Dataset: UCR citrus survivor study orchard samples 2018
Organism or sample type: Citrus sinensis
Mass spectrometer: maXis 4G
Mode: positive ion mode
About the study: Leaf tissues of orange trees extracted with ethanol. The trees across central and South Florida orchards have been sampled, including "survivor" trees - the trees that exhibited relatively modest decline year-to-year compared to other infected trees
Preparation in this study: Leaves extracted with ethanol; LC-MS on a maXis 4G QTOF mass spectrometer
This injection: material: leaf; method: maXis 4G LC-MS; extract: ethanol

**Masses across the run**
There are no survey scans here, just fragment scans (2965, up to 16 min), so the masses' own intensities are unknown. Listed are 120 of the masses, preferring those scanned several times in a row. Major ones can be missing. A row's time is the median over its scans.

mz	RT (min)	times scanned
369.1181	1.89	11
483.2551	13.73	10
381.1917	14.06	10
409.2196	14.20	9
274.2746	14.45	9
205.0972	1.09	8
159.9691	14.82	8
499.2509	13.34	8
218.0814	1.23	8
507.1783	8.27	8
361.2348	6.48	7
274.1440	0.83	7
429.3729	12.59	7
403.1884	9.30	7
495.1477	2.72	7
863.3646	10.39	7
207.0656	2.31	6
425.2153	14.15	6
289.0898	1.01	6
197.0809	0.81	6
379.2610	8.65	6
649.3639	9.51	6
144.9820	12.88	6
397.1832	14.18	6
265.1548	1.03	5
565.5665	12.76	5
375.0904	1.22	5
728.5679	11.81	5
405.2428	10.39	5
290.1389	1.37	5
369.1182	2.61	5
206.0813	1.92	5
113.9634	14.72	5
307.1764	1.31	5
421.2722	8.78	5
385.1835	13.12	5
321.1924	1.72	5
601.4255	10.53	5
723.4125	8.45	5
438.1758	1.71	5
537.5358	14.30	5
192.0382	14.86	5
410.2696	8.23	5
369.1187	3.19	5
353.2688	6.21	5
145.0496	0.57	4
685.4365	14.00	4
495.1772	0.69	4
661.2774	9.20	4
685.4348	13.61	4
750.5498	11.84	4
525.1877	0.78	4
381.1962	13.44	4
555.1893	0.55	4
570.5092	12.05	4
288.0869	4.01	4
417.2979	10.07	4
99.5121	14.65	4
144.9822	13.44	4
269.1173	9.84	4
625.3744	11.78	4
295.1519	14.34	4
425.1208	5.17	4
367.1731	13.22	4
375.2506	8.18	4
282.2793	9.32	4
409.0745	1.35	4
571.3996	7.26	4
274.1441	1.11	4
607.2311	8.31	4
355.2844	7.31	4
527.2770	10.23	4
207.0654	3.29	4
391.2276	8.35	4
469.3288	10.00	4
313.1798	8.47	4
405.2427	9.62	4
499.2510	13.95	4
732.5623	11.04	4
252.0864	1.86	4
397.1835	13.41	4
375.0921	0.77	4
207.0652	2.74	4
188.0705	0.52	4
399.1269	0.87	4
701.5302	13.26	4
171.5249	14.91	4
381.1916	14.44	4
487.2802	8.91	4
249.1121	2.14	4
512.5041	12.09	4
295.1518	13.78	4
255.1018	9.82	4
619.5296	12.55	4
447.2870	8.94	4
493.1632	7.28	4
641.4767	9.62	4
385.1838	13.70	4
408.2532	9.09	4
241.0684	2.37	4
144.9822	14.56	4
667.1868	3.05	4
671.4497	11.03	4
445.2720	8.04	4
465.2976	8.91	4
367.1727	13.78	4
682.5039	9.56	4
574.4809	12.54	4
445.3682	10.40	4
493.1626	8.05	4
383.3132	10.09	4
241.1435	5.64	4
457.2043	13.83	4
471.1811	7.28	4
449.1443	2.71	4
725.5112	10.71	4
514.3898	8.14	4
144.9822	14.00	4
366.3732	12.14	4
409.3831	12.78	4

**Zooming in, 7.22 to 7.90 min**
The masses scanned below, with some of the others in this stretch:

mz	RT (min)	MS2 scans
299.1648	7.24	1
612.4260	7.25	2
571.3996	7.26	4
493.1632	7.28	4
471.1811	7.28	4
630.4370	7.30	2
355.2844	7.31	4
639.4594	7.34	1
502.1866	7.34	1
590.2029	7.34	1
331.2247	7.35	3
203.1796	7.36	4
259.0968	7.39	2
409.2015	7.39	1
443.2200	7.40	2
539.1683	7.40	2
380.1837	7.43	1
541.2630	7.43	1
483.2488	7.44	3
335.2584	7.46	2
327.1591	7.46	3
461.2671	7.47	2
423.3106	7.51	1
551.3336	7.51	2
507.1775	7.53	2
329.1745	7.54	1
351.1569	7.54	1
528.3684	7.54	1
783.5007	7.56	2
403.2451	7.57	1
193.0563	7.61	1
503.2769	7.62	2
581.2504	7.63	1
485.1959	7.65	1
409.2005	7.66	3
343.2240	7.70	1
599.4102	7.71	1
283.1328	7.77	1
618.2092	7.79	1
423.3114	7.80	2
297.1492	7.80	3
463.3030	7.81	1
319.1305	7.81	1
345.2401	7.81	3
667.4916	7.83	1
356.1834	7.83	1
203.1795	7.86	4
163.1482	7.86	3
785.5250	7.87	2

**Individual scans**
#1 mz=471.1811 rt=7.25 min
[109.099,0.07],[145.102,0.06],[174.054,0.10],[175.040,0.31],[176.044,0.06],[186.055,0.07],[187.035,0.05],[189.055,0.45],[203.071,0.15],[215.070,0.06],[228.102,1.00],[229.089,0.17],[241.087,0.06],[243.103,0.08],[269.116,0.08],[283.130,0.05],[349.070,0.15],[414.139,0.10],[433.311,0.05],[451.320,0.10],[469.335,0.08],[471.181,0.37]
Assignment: Tentative composition C29H27O6+. This scan alone may not settle the call.

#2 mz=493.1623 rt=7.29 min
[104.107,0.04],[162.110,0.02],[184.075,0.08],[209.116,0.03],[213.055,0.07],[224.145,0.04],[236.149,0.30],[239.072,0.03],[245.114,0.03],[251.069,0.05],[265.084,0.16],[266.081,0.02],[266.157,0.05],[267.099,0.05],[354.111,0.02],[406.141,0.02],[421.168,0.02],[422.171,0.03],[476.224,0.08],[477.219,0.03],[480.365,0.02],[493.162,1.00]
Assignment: Tentative composition C29H26NaO6+. This scan alone may not settle the call.

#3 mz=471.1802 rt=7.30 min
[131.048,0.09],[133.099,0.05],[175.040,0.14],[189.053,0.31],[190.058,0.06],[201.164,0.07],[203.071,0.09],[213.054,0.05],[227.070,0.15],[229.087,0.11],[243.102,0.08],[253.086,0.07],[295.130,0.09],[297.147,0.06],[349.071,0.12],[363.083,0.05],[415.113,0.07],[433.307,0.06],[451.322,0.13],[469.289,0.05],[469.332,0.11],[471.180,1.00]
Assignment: Composition C29H27O6+; not identified further. This scan alone may not settle the call.

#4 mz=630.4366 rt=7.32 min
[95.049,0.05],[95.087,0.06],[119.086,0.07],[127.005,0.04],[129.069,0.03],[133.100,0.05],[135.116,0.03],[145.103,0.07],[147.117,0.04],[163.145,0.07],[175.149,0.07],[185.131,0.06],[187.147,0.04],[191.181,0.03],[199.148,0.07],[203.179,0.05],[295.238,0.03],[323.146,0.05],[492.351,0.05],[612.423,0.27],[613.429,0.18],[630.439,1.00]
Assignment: Tentative composition C37H60NO7+.

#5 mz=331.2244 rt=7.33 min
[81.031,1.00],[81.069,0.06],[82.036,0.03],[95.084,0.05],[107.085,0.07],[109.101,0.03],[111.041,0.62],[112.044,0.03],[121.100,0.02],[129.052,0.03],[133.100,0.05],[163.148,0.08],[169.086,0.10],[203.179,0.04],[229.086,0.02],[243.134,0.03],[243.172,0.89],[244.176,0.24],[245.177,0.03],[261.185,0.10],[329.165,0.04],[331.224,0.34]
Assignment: Likely formula C19H32O3 ([M+Na]+, ion C19H32NaO3+). Estimated probability 0.70. Class: Prenol lipids.
Chance of each structure for C19H32O3 [M+Na]+: CC1=CC2C(CC1OC(=O)C(C)C)C(C)CCC2C(C)(C)O, p=0.23; none of these, p=0.77
Fragment ions: 81.031 = C3H6NaO+; 81.069 = C6H9+; 107.085 = C8H11+; 111.041 = C4H8NaO2+; 133.100 = C10H13+; 163.148 = C12H19+; 169.086 = C9H13O3+; 203.179 = C15H23+; 243.172 = C15H24NaO+ (loss of C4H8O2); 261.185 = C17H25O2+; 331.224 = C19H32NaO3+ (precursor)

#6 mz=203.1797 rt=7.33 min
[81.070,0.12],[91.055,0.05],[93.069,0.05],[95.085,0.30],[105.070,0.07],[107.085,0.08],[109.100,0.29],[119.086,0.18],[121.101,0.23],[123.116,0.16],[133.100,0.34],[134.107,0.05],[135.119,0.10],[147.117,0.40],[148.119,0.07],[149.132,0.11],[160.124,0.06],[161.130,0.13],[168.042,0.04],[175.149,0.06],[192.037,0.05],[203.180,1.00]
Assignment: Composition C15H23+; not identified further. Estimated probability 1.00.
Fragment ions: 81.070 = C6H9+; 93.069 = C7H9+; 95.085 = C7H11+; 105.070 = C8H9+ (loss of C7H14); 107.085 = C8H11+ (loss of C7H12); 109.100 = C8H13+ (loss of C7H10); 119.086 = C9H11+ (loss of C6H12); 121.101 = C9H13+ (loss of C6H10); 133.100 = C10H13+ (loss of C5H10); 147.117 = C11H15+ (loss of C4H8); 149.132 = C11H17+ (loss of C4H6); 160.124 = C12H16+•; 175.149 = C13H19+ (loss of C2H4); 203.180 = C15H23+ (precursor)

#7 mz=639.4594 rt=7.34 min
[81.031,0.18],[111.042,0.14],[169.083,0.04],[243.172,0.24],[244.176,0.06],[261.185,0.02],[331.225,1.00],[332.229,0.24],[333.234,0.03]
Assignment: Appears at about the same time as scan 5, and the two masses fit one molecule, C19H32O3, as [M+Na]+ there and [2M+Na]+ here. The ion is then C38H64NaO6+.
Fragment ions: 81.031 = C3H6NaO+; 111.042 = C4H8NaO2+; 169.083 = C7H14NaO3+; 243.172 = C15H24NaO+; 331.225 = C19H32NaO3+

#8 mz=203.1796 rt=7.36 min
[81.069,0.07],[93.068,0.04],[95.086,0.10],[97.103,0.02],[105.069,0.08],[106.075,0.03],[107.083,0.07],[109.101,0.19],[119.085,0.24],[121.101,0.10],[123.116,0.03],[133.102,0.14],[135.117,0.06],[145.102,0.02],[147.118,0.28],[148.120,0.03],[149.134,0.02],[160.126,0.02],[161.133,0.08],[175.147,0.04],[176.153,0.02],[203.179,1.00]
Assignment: Composition C15H23+; not identified further. Estimated probability 1.00.
Fragment ions: 81.069 = C6H9+; 95.086 = C7H11+; 105.069 = C8H9+ (loss of C7H14); 109.101 = C8H13+ (loss of C7H10); 119.085 = C9H11+ (loss of C6H12); 121.101 = C9H13+ (loss of C6H10); 133.102 = C10H13+ (loss of C5H10); 135.117 = C10H15+ (loss of C5H8); 145.102 = C11H13+ (loss of C4H10); 161.133 = C12H17+ (loss of C3H6); 175.147 = C13H19+ (loss of C2H4); 203.179 = C15H23+ (precursor)

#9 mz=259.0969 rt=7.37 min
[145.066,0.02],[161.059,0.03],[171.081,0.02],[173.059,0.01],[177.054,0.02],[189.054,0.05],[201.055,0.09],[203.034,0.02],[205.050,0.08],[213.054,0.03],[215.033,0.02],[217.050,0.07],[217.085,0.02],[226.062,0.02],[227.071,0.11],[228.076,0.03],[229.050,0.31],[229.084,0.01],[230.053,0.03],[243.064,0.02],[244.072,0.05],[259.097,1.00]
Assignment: Likely formula C15H14O4 ([M+H]+, ion C15H15O4+). Estimated probability 0.91. Class: Coumarins and derivatives.
Chance of each structure for C15H14O4 [M+H]+: Xanthoxyletin, COc1c2c(cc3oc(=O)ccc13)OC(C)(C)C=C2, p=0.24; 5-Methoxyseselin, COc1cc2c(c3oc(=O)ccc13)C=CC(C)(C)O2, p=0.07; none of these, p=0.69
Fragment ions: 161.059 = C10H9O2+ (loss of C5H6O2); 171.081 = C12H11O+ (loss of C3H4O3); 173.059 = C11H9O2+ (loss of C4H6O2); 177.054 = C10H9O3+ (loss of C5H6O); 189.054 = C11H9O3+ (loss of C4H6O); 201.055 = C12H9O3+ (loss of C3H6O); 203.034 = C11H7O4+ (loss of C4H8); 205.050 = C11H9O4+ (loss of C4H6); 213.054 = C13H9O3+ (loss of C2H6O); 215.033 = C12H7O4+ (loss of C3H8); 217.050 = C12H9O4+ (loss of C3H6); 217.085 = C13H13O3+ (loss of C2H2O); 229.050 = C13H9O4+ (loss of C2H6); 243.064 = C14H11O4+ (loss of CH4); 244.072 = C14H12O4+•; 259.097 = C15H15O4+ (precursor)

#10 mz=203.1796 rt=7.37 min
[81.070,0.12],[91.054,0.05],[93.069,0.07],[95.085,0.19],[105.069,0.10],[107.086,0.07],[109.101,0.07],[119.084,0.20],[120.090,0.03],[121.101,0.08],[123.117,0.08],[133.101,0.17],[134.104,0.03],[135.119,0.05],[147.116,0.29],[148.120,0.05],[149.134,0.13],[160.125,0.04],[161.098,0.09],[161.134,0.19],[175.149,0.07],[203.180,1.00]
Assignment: Composition C15H23+; not identified further. Estimated probability 1.00.
Fragment ions: 81.070 = C6H9+; 91.054 = C7H7+; 93.069 = C7H9+; 95.085 = C7H11+; 105.069 = C8H9+ (loss of C7H14); 107.086 = C8H11+ (loss of C7H12); 109.101 = C8H13+ (loss of C7H10); 121.101 = C9H13+ (loss of C6H10); 123.117 = C9H15+ (loss of C6H8); 133.101 = C10H13+ (loss of C5H10); 147.116 = C11H15+ (loss of C4H8); 160.125 = C12H16+•; 203.180 = C15H23+ (precursor)

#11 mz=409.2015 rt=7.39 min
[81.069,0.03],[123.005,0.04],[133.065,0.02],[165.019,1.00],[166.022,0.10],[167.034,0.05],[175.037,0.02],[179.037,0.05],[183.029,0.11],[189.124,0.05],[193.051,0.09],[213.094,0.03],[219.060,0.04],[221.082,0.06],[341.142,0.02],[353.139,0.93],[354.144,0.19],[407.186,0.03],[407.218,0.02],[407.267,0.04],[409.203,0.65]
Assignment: Likely formula C25H28O5 ([M+H]+, ion C25H29O5+). Estimated probability 0.94. Class: Flavonoids.
Chance of each structure for C25H28O5 [M+H]+: CC(C)=CCc1cc(C2COc3cc(O)c(CC=C(C)C)c(O)c3C2=O)ccc1O, p=0.15; Euchrenone a16, CC(C)=CCc1c(O)cc(O)c2c1OC(c1ccc3c(c1)CCC(C)(C)O3)CC2=O, p=0.07; Euchrestaflavanone A, CC(C)=CCc1cc(C2CC(=O)c3c(O)cc(O)c(CC=C(C)C)c3O2)ccc1O, p=0.07; none of these, p=0.71
Fragment ions: 165.019 = C8H5O4+; 167.034 = C8H7O4+; 183.029 = C8H7O5+; 353.139 = C21H21O5+ (loss of C4H8); 409.203 = C25H29O5+ (precursor)

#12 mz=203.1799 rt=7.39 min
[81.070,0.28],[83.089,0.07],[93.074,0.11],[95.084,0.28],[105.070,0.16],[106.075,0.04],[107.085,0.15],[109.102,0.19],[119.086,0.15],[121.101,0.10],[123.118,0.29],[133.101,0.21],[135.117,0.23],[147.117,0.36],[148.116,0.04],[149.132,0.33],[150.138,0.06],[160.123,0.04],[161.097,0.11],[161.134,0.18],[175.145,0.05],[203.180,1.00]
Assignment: Composition C15H23+; not identified further. Estimated probability 1.00.
Fragment ions: 81.070 = C6H9+; 105.070 = C8H9+ (loss of C7H14); 107.085 = C8H11+ (loss of C7H12); 119.086 = C9H11+ (loss of C6H12); 121.101 = C9H13+ (loss of C6H10); 123.118 = C9H15+ (loss of C6H8); 133.101 = C10H13+ (loss of C5H10); 135.117 = C10H15+ (loss of C5H8); 147.117 = C11H15+ (loss of C4H8); 149.132 = C11H17+ (loss of C4H6); 203.180 = C15H23+ (precursor)

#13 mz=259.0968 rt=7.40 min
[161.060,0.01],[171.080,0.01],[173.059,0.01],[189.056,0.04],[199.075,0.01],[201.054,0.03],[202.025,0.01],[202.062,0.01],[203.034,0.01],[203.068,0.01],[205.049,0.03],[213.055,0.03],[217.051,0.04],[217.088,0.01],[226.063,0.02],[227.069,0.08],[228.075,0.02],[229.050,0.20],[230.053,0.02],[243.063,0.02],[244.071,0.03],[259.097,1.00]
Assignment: Composition C15H15O4+; not identified further. Estimated probability 1.00. Class: Coumarins and derivatives.
Fragment ions: 161.060 = C10H9O2+ (loss of C5H6O2); 171.080 = C12H11O+ (loss of C3H4O3); 173.059 = C11H9O2+ (loss of C4H6O2); 199.075 = C13H11O2+ (loss of C2H4O2); 201.054 = C12H9O3+ (loss of C3H6O); 203.034 = C11H7O4+ (loss of C4H8); 205.049 = C11H9O4+ (loss of C4H6); 213.055 = C13H9O3+ (loss of C2H6O); 227.069 = C14H11O3+ (loss of CH4O); 229.050 = C13H9O4+ (loss of C2H6); 259.097 = C15H15O4+ (precursor)

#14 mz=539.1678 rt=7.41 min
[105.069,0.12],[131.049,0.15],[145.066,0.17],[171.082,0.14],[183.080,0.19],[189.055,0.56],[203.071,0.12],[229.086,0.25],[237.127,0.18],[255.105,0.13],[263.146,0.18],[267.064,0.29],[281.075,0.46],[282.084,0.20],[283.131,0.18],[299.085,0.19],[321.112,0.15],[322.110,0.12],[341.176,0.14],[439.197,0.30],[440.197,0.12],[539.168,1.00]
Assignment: Composition C30H28NaO8+; not identified further. This scan alone may not settle the call.

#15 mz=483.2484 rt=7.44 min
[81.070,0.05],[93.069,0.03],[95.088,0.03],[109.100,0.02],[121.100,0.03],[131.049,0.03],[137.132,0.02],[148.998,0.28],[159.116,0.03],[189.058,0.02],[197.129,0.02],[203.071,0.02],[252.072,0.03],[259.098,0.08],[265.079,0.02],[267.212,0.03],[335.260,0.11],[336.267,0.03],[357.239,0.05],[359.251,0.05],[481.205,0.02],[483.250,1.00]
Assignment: [M+Na]+ of C23H41O7P; a weak lead is CCC=CCC=CCC=CCCCCCCCC(=O)OCC(O)COP(=O)(O)OCC or something close to it. Estimated probability 0.52. Class: Glycerophospholipids. This scan alone may not settle the call.
Chance of each structure for C23H41O7P [M+Na]+: CCC=CCC=CCC=CCCCCCCCC(=O)OCC(O)COP(=O)(O)OCC, p=0.39; none of these, p=0.61
Fragment ions: 81.070 = C6H9+; 93.069 = C7H9+; 121.100 = C9H13+; 131.049 = C9H7O+; 137.132 = C10H17+; 148.998 = C2H7NaO4P+; 159.116 = C12H15+; 483.250 = C23H41NaO7P+ (precursor)

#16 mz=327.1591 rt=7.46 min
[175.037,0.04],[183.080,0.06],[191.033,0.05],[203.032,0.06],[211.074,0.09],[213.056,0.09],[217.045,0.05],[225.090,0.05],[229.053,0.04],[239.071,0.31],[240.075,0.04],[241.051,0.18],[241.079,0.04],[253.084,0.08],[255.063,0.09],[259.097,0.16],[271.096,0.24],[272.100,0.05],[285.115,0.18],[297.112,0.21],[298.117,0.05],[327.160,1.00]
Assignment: Likely formula C20H22O4 ([M+H]+, ion C20H23O4+). Estimated probability 0.97.
Chance of each structure for C20H22O4 [M+H]+: Dentatin, C=CC(C)(C)c1c2c(c(OC)c3ccc(=O)oc13)C=CC(C)(C)O2, p=0.29; C=CC(C)(C)c1c(OC)c2c(c3ccc(=O)oc13)OC(C)(C)C=C2, p=0.17; none of these, p=0.54
Fragment ions: 183.080 = C13H11O+; 191.033 = C10H7O4+; 211.074 = C14H11O2+; 225.090 = C15H13O2+; 239.071 = C15H11O3+ (loss of C5H12O); 259.097 = C15H15O4+ (loss of C5H8); 271.096 = C16H15O4+ (loss of C4H8); 297.112 = C18H17O4+ (loss of C2H6); 327.160 = C20H23O4+ (precursor)

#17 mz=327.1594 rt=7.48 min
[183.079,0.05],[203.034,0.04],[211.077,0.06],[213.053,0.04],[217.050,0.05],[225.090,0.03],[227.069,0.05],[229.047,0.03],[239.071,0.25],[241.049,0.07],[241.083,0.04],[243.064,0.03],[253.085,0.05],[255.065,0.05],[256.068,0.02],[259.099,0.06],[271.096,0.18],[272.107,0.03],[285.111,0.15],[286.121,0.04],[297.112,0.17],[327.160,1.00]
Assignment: Likely formula C20H22O4 ([M+H]+, ion C20H23O4+). Estimated probability 0.97.
Chance of each structure for C20H22O4 [M+H]+: Dentatin, C=CC(C)(C)c1c2c(c(OC)c3ccc(=O)oc13)C=CC(C)(C)O2, p=0.29; C=CC(C)(C)c1c(OC)c2c(c3ccc(=O)oc13)OC(C)(C)C=C2, p=0.17; none of these, p=0.54
Fragment ions: 203.034 = C11H7O4+; 217.050 = C12H9O4+; 225.090 = C15H13O2+; 227.069 = C14H11O3+; 239.071 = C15H11O3+ (loss of C5H12O); 241.049 = C14H9O4+ (loss of C6H14); 243.064 = C14H11O4+ (loss of C6H12); 253.085 = C16H13O3+ (loss of C4H10O); 255.065 = C15H11O4+ (loss of C5H12); 271.096 = C16H15O4+ (loss of C4H8); 285.111 = C17H17O4+ (loss of C3H6); 297.112 = C18H17O4+ (loss of C2H6); 327.160 = C20H23O4+ (precursor)

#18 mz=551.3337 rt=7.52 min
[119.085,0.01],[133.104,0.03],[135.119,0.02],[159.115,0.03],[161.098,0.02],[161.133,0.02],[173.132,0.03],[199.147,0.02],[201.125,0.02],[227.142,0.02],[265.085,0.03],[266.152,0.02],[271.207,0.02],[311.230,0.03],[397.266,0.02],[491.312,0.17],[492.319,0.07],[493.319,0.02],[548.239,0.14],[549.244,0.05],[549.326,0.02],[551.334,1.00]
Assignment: Composition C32H48NaO6+; not identified further. Estimated probability 0.91.
Chance of each structure for C32H48O6 [M+Na]+: Ganoderic acid V, CC(=O)OC1CC(C(C)CCC=C(C)C(=O)O)C2(C)CCC3=C(C(O)CC4C(C)(C)C(=O)CCC34C)C12C, p=0.14; none of these, p=0.86
Fragment ions: 119.085 = C9H11+; 161.133 = C12H17+; 173.132 = C13H17+; 199.147 = C15H19+; 201.125 = C12H18NaO+; 227.142 = C16H19O+; 265.085 = C17H13O3+; 491.312 = C30H44NaO4+ (loss of C2H4O2); 492.319 = C30H45NaO4+•; 551.334 = C32H48NaO6+ (precursor)

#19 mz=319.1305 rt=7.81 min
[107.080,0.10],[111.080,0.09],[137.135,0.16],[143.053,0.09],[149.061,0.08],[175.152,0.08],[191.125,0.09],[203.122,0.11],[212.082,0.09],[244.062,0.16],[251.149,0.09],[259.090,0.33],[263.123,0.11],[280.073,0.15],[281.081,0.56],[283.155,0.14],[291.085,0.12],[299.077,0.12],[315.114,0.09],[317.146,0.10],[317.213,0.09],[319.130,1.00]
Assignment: Composition C19H20NaO3+; not identified further. Another ion of the same compound would help confirm this. Much of the strong signal is not assigned to this ion.

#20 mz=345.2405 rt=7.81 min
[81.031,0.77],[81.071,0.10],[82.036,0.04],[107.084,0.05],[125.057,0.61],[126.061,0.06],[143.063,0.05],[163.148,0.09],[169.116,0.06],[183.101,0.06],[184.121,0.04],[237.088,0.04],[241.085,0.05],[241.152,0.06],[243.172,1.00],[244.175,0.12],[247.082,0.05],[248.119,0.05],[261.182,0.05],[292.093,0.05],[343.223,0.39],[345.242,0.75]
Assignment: Composition C20H34NaO3+; not identified further. Estimated probability 0.94.
Chance of each structure for C20H34O3 [M+Na]+: CC(C)CC(=O)OC1CC(C)(C)C2CCC3(C)CC12CCC3O, p=0.06; CC(C)CC(=O)OC1CC2(C)OC(C)(C)C1CC1C(C)CCC12, p=0.06; CC1=CCC2(C)CCC(O)(C(C)C)C2C(OC(=O)CC(C)C)C1, p=0.04; none of these, p=0.84
Fragment ions: 81.031 = C3H6NaO+; 125.057 = C5H10NaO2+; 163.148 = C12H19+; 183.101 = C10H15O3+; 243.172 = C15H24NaO+; 261.182 = C15H26NaO2+ (loss of C5H8O); 345.242 = C20H34NaO3+ (precursor)

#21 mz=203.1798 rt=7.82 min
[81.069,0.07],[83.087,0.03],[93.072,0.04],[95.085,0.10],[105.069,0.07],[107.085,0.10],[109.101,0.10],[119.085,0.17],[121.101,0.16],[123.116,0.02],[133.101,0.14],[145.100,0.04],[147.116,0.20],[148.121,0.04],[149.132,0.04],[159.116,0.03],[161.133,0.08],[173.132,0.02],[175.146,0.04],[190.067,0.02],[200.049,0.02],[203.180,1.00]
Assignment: Composition C15H23+; not identified further. Estimated probability 1.00.
Fragment ions: 95.085 = C7H11+; 105.069 = C8H9+ (loss of C7H14); 107.085 = C8H11+ (loss of C7H12); 109.101 = C8H13+ (loss of C7H10); 119.085 = C9H11+ (loss of C6H12); 121.101 = C9H13+ (loss of C6H10); 123.116 = C9H15+ (loss of C6H8); 133.101 = C10H13+ (loss of C5H10); 145.100 = C11H13+ (loss of C4H10); 147.116 = C11H15+ (loss of C4H8); 149.132 = C11H17+ (loss of C4H6); 159.116 = C12H15+ (loss of C3H8); 161.133 = C12H17+ (loss of C3H6); 173.132 = C13H17+ (loss of C2H6); 203.180 = C15H23+ (precursor)

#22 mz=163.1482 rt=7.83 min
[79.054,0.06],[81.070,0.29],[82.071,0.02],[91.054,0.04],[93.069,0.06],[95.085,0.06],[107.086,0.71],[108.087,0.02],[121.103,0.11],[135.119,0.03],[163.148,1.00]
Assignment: Composition C12H19+; not identified further. Estimated probability 1.00.
Fragment ions: 79.054 = C6H7+ (loss of C6H12); 81.070 = C6H9+ (loss of C6H10); 91.054 = C7H7+ (loss of C5H12); 93.069 = C7H9+ (loss of C5H10); 95.085 = C7H11+ (loss of C5H8); 107.086 = C8H11+ (loss of C4H8); 163.148 = C12H19+ (precursor)

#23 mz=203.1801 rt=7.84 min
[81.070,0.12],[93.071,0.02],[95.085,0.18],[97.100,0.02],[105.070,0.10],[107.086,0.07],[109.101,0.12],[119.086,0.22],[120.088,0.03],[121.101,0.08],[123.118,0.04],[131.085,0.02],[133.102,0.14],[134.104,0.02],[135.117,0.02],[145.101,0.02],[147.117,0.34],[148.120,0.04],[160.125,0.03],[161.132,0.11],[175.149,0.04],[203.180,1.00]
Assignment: Composition C15H23+; not identified further. Estimated probability 1.00.
Fragment ions: 81.070 = C6H9+; 93.071 = C7H9+; 95.085 = C7H11+; 105.070 = C8H9+ (loss of C7H14); 107.086 = C8H11+ (loss of C7H12); 109.101 = C8H13+ (loss of C7H10); 119.086 = C9H11+ (loss of C6H12); 121.101 = C9H13+ (loss of C6H10); 131.085 = C10H11+ (loss of C5H12); 135.117 = C10H15+ (loss of C5H8); 145.101 = C11H13+ (loss of C4H10); 147.117 = C11H15+ (loss of C4H8); 161.132 = C12H17+ (loss of C3H6); 175.149 = C13H19+ (loss of C2H4); 203.180 = C15H23+ (precursor)

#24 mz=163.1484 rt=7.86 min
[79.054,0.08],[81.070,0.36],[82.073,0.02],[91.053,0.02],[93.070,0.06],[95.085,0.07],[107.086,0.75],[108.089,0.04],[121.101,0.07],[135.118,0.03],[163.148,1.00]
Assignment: Composition C12H19+; not identified further. Estimated probability 1.00.
Fragment ions: 79.054 = C6H7+ (loss of C6H12); 81.070 = C6H9+ (loss of C6H10); 93.070 = C7H9+ (loss of C5H10); 95.085 = C7H11+ (loss of C5H8); 107.086 = C8H11+ (loss of C4H8); 121.101 = C9H13+ (loss of C3H6); 163.148 = C12H19+ (precursor)

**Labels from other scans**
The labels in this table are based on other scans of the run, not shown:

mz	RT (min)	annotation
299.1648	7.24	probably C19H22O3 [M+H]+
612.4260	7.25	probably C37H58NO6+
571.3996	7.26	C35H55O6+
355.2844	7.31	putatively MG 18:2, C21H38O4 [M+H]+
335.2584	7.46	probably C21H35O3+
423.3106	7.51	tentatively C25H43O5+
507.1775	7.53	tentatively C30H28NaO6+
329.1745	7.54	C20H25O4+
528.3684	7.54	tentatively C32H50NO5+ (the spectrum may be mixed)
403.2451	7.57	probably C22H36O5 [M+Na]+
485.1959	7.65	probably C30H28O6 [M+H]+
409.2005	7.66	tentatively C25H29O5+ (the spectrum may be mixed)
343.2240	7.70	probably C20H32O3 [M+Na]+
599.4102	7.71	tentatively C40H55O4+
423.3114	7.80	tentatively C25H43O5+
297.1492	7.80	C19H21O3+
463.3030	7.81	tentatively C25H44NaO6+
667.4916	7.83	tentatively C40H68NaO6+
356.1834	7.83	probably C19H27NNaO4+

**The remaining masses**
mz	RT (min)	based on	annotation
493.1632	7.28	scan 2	tentatively C29H26NaO6+
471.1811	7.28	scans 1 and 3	tentatively C29H27O6+
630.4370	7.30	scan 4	tentatively C37H60NO7+
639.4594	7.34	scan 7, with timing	probably [2M+Na]+ of the molecule that gives 331.2247 (C19H32O3)
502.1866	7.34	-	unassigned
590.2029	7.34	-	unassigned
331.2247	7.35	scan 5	probably C19H32O3 [M+Na]+
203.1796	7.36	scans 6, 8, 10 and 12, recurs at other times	C15H23+ (perhaps background, or a peak's tail)
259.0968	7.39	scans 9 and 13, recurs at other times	probably C15H14O4 [M+H]+ (perhaps background, or a peak's tail)
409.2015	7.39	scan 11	probably C25H28O5 [M+H]+
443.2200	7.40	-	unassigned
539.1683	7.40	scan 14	probably C30H28NaO8+
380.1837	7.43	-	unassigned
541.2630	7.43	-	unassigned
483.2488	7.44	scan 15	tentatively CCC=CCC=CCC=CCCCCCCCC(=O)OCC(O)COP(=O)(O)OCC or an isomer, C23H41O7P [M+Na]+
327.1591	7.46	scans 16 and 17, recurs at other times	probably C20H22O4 [M+H]+ (perhaps background, or a peak's tail)
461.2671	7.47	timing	probably [M+H]+ of the molecule that gives 483.2488 (tentatively CCC=CCC=CCC=CCCCCCCCC(=O)OCC(O)COP(=O)(O)OCC or an isomer)
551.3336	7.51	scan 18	C32H48NaO6+
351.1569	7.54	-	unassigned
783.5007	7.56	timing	probably [2M+Na]+ of the molecule that gives 403.2451 (C22H36O5)
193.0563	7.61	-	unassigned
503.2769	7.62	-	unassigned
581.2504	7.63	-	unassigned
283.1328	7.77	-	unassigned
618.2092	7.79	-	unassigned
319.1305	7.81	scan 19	probably C19H20NaO3+ (the spectrum may be mixed)
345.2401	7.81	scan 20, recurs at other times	C20H34NaO3+ (perhaps background, or a peak's tail)
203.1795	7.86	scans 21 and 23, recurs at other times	C15H23+ (perhaps background, or a peak's tail)
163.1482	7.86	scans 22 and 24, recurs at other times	C12H19+ (perhaps background, or a peak's tail)
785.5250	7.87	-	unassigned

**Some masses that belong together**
- At 7.35 min, 2 masses probably come from one molecule, C19H32O3: 331.2247 [M+Na]+ and 639.4594 [2M+Na]+.
- At 7.44 min, 2 masses probably come from one molecule, tentatively CCC=CCC=CCC=CCCCCCCCC(=O)OCC(O)COP(=O)(O)OCC or an isomer (C23H41O7P): 483.2488 [M+Na]+ and 461.2671 [M+H]+.
- At 7.57 min, 2 masses probably come from one molecule, C22H36O5: 403.2451 [M+Na]+ and 783.5007 [2M+Na]+.